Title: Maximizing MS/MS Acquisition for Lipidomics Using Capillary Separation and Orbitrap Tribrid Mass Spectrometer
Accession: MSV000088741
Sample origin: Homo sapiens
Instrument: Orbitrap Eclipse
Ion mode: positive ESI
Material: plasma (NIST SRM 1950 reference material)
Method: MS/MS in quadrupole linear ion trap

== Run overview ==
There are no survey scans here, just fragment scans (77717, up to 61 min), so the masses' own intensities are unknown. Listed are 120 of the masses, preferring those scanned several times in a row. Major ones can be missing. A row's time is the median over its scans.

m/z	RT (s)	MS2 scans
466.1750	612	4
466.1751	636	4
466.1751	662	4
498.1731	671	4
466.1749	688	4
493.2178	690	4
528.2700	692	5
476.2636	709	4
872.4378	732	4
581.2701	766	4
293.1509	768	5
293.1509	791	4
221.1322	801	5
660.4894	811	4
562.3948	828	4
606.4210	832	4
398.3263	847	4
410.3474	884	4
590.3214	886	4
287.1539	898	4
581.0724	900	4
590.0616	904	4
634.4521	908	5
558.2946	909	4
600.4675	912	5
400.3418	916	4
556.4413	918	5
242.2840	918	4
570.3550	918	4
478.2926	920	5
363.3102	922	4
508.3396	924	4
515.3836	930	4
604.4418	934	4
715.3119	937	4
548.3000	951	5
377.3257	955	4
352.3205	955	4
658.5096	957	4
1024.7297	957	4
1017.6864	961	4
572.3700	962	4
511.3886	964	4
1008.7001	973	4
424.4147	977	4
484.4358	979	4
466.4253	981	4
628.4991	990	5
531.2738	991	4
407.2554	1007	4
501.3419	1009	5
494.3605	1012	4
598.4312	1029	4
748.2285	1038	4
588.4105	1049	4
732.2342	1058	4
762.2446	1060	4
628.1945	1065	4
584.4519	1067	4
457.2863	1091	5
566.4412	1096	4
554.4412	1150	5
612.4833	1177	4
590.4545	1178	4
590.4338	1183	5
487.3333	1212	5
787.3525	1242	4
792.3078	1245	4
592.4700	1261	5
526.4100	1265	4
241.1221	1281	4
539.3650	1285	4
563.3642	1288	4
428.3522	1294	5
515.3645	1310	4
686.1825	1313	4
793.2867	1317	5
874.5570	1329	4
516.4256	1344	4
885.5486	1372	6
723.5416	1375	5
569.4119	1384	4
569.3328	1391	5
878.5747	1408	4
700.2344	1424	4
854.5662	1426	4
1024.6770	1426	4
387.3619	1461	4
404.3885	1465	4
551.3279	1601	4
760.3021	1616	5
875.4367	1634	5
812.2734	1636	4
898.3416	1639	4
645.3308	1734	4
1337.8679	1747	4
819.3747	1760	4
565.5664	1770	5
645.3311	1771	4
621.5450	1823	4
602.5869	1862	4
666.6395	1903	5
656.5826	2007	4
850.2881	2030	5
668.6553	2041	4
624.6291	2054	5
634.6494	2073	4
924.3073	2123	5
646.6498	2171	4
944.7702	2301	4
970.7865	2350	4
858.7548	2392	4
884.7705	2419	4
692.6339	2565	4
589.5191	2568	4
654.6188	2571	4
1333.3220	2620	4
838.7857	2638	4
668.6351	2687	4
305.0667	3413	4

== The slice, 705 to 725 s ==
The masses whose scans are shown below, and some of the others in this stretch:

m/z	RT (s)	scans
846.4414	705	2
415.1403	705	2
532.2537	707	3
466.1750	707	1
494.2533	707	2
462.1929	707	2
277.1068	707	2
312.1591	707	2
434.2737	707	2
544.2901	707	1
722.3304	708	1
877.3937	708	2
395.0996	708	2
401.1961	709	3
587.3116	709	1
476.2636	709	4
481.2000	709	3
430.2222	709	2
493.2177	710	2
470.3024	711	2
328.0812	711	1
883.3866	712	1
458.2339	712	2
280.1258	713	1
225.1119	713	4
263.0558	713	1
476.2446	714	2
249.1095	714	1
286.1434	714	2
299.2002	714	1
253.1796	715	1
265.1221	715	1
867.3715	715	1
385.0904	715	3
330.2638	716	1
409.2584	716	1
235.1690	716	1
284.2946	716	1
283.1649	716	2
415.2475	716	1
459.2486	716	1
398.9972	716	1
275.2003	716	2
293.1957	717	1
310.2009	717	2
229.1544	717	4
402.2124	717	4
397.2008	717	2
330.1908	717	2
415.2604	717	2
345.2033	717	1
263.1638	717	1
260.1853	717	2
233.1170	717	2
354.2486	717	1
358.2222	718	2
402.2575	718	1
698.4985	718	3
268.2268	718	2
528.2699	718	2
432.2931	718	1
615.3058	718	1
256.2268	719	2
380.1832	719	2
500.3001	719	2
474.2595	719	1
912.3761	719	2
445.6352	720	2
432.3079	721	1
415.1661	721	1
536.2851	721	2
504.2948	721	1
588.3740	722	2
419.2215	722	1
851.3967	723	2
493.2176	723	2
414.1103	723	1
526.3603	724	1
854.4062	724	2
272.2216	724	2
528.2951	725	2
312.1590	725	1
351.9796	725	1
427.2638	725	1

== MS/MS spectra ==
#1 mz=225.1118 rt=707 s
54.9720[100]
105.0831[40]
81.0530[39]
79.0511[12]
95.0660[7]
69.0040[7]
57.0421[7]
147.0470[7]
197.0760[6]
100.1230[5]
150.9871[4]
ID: The ion is C12H17O4+. This scan alone may not settle the call. Much of the strong signal is not assigned to this ion.

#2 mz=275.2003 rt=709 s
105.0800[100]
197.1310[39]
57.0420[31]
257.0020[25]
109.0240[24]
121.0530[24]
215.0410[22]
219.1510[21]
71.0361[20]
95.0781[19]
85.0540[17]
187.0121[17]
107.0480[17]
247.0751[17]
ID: Ion formula probably C18H27O2+.

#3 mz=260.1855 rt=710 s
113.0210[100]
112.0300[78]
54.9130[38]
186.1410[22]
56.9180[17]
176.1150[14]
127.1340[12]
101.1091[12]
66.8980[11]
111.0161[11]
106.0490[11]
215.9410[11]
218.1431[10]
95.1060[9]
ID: Ion formula probably C13H26NO4+. Much of the strong signal is not assigned to this ion.

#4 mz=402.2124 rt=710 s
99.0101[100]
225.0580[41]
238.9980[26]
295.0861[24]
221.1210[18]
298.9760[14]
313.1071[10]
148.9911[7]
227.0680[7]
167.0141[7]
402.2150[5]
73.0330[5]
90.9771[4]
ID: Likely siloxane background ion. This scan alone may not settle the call. Confidence 0.93.

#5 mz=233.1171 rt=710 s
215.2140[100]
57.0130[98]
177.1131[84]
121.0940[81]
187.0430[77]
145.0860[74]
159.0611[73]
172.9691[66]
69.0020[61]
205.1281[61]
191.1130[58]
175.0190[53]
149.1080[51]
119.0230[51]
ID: Unknown.

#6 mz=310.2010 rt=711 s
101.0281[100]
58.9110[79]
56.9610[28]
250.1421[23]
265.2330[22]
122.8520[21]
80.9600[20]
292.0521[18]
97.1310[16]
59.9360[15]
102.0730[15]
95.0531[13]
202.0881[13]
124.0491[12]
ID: Ion formula probably C17H28NO4+. Much of the strong signal is not assigned to this ion.

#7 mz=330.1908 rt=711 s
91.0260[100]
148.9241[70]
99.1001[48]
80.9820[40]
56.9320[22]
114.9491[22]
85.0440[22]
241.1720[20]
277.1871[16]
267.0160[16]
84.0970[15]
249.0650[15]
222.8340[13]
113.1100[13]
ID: Ion formula probably C16H28NO6+. Much of the strong signal is not assigned to this ion.

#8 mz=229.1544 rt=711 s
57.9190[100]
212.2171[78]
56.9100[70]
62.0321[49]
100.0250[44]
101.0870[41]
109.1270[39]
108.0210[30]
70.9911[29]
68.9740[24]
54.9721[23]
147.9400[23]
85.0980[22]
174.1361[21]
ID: Ion formula probably C11H21N2O3+. This scan alone may not settle the call. Much of the strong signal is not assigned to this ion.

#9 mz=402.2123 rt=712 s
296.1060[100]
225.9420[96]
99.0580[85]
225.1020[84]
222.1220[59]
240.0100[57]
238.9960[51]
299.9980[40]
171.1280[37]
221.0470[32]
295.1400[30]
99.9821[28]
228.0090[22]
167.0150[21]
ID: Likely siloxane background ion. This scan alone may not settle the call. Confidence 0.93.

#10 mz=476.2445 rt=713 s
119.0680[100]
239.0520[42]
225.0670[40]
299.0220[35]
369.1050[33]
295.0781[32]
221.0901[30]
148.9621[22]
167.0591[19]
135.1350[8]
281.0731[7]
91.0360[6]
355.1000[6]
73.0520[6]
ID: Likely siloxane background ion. This scan alone may not settle the call. Confidence 0.93.

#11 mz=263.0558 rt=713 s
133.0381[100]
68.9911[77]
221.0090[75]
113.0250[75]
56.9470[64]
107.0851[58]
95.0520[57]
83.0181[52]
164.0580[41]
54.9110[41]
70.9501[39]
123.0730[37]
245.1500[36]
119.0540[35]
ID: Mass differences fit C3H6 to 221.0090.

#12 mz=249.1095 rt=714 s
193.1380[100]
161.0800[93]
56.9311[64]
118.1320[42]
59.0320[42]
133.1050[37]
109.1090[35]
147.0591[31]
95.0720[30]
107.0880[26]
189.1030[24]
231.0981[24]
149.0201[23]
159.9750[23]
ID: Ion formula probably C12H18NaO4+. This ion alone may not settle the call. Much of the strong signal is not assigned to this ion.

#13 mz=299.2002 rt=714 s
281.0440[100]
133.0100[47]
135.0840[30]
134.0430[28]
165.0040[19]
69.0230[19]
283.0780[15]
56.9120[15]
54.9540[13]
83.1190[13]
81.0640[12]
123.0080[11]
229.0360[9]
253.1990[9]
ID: Ion formula probably C20H27O2+. This spectrum alone may not be enough to confirm it. Much of the strong signal is not assigned to this ion.

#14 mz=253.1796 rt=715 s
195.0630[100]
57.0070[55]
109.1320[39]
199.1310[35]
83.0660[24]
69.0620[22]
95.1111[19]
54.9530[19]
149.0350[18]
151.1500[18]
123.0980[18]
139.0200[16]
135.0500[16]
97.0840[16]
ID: Unassigned.

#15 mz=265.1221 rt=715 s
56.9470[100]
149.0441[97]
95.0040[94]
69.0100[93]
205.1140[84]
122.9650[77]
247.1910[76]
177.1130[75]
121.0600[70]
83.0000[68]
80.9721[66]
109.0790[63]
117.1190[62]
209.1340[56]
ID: No annotation.

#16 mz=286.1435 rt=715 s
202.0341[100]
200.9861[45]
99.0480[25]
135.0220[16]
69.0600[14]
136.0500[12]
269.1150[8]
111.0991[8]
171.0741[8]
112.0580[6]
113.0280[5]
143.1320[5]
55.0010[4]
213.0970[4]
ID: Ion formula probably C17H20NO3+. This scan alone may not settle the call. Much of the strong signal is not assigned to this ion.

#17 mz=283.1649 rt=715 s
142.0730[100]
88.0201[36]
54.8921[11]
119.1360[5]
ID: Ion formula probably C14H23N2O4+. Confidence 0.58.

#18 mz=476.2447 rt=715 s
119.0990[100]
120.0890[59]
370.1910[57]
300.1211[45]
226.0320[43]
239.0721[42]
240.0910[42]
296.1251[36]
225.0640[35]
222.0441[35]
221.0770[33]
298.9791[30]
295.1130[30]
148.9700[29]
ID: Likely siloxane background ion. This scan alone may not settle the call. Confidence 0.93.

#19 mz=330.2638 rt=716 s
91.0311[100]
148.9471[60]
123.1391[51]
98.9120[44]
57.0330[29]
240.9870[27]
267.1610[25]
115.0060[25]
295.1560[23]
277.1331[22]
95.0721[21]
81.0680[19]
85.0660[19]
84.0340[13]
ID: Ion formula probably C18H36NO4+. Much of the strong signal is not assigned to this ion.

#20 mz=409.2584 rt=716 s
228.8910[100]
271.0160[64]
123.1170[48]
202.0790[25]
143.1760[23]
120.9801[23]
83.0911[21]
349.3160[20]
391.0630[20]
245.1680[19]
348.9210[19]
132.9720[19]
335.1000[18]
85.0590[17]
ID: Not annotated.

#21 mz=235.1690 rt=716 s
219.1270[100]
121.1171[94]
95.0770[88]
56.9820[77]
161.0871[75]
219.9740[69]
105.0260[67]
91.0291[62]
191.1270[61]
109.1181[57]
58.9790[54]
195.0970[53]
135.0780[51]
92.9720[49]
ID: Ion formula probably C15H23O2+. This scan alone may not settle the call. Much of the strong signal is not assigned to this ion.

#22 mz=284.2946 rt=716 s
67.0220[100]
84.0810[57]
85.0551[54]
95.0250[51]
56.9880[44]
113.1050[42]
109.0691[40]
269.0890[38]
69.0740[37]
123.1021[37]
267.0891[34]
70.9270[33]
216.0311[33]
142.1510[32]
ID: Ion formula probably C18H38NO+. Much of the strong signal is not assigned to this ion.

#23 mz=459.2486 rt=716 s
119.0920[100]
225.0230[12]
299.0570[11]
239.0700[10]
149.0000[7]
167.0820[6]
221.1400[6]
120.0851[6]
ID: Likely aluminium adduct ion: AlC18H39N3O7Na+. This scan alone may not settle the call. Confidence 0.69.

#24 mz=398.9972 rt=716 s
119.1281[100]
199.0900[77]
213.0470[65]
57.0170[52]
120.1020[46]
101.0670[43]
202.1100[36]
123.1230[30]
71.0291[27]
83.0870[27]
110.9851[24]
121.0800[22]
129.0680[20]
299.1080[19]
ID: No annotation.

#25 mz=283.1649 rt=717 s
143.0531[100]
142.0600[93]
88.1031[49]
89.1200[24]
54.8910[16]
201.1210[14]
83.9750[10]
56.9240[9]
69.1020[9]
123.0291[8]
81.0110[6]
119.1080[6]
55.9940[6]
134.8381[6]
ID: Ion formula probably C14H23N2O4+. This scan alone may not settle the call. Much of the strong signal is not assigned to this ion.

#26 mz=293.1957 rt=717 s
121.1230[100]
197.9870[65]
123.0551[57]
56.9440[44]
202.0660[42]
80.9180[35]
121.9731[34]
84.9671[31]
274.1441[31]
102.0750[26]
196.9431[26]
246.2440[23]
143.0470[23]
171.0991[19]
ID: Not annotated.

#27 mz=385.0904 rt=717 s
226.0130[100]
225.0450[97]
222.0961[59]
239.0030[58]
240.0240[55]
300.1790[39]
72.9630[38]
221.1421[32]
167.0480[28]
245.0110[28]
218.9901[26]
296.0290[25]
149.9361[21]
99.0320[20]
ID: No confident match or formula.

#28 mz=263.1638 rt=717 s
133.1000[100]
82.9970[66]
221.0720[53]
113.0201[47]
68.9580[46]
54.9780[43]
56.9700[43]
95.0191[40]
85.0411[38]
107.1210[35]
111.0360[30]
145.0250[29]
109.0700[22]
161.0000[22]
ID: Ion formula probably C16H23O3+.

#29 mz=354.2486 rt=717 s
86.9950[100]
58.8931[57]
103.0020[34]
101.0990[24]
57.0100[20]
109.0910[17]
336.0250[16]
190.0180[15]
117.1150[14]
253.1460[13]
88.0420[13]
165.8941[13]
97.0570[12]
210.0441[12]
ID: No annotation.

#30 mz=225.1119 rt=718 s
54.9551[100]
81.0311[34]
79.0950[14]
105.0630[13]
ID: The ion is C12H17O4+. This scan alone may not settle the call. Much of the strong signal is not assigned to this ion.

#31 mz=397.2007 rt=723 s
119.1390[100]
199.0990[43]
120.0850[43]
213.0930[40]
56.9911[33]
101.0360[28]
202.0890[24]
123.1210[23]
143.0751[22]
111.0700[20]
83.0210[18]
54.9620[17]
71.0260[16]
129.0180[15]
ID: The ion is C24H29O5+. This scan alone may not settle the call. Much of the strong signal is not assigned to this ion.

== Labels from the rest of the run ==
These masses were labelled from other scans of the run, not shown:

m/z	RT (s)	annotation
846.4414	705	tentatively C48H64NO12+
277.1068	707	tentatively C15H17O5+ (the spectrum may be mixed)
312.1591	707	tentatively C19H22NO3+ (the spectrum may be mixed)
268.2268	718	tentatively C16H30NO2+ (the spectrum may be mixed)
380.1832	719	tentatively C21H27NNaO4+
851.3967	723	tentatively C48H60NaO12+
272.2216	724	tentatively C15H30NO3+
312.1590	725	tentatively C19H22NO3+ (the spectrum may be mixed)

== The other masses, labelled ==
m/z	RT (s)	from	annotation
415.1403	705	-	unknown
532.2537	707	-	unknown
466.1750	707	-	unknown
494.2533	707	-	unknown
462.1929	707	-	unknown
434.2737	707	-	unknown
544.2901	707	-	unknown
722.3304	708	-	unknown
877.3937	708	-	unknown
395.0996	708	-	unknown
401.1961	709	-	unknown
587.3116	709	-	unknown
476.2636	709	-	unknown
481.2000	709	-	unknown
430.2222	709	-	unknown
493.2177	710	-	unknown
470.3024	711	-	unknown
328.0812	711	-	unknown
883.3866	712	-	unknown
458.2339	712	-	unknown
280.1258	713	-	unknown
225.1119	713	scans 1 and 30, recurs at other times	probably C12H17O4+ (the spectrum may be mixed) (perhaps background, or a peak's tail)
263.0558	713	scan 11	unknown
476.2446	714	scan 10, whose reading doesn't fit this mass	unknown
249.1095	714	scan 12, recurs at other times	tentatively C12H18NaO4+ (the spectrum may be mixed) (perhaps background, or a peak's tail)
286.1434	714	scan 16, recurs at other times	tentatively C17H20NO3+ (the spectrum may be mixed) (perhaps background, or a peak's tail)
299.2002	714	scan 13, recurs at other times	tentatively C20H27O2+ (the spectrum may be mixed) (perhaps background, or a peak's tail)
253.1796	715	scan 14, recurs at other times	unknown (perhaps background, or a peak's tail)
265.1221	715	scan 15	unknown
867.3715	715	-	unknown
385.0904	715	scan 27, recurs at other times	unknown (perhaps background, or a peak's tail)
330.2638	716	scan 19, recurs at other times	tentatively C18H36NO4+ (the spectrum may be mixed) (perhaps background, or a peak's tail)
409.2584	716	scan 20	unknown
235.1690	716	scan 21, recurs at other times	tentatively C15H23O2+ (the spectrum may be mixed) (perhaps background, or a peak's tail)
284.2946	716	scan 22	tentatively C18H38NO+ (the spectrum may be mixed)
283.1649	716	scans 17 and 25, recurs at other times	tentatively C14H23N2O4+ (perhaps background, or a peak's tail)
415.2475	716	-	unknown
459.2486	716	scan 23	probably an aluminium adduct ion
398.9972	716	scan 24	unknown
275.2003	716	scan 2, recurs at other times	tentatively C18H27O2+ (perhaps background, or a peak's tail)
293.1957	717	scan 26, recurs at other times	unknown (perhaps background, or a peak's tail)
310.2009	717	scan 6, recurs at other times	tentatively C17H28NO4+ (the spectrum may be mixed) (perhaps background, or a peak's tail)
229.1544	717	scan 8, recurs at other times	tentatively C11H21N2O3+ (the spectrum may be mixed) (perhaps background, or a peak's tail)
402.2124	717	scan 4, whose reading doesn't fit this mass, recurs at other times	unknown (perhaps background, or a peak's tail)
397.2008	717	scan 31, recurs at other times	probably C24H29O5+ (the spectrum may be mixed) (perhaps background, or a peak's tail)
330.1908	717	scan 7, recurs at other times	tentatively C16H28NO6+ (the spectrum may be mixed) (perhaps background, or a peak's tail)
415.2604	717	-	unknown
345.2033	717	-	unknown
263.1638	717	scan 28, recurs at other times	tentatively C16H23O3+ (perhaps background, or a peak's tail)
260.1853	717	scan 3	tentatively C13H26NO4+ (the spectrum may be mixed)
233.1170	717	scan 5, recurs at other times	unknown (perhaps background, or a peak's tail)
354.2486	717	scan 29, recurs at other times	unknown (perhaps background, or a peak's tail)
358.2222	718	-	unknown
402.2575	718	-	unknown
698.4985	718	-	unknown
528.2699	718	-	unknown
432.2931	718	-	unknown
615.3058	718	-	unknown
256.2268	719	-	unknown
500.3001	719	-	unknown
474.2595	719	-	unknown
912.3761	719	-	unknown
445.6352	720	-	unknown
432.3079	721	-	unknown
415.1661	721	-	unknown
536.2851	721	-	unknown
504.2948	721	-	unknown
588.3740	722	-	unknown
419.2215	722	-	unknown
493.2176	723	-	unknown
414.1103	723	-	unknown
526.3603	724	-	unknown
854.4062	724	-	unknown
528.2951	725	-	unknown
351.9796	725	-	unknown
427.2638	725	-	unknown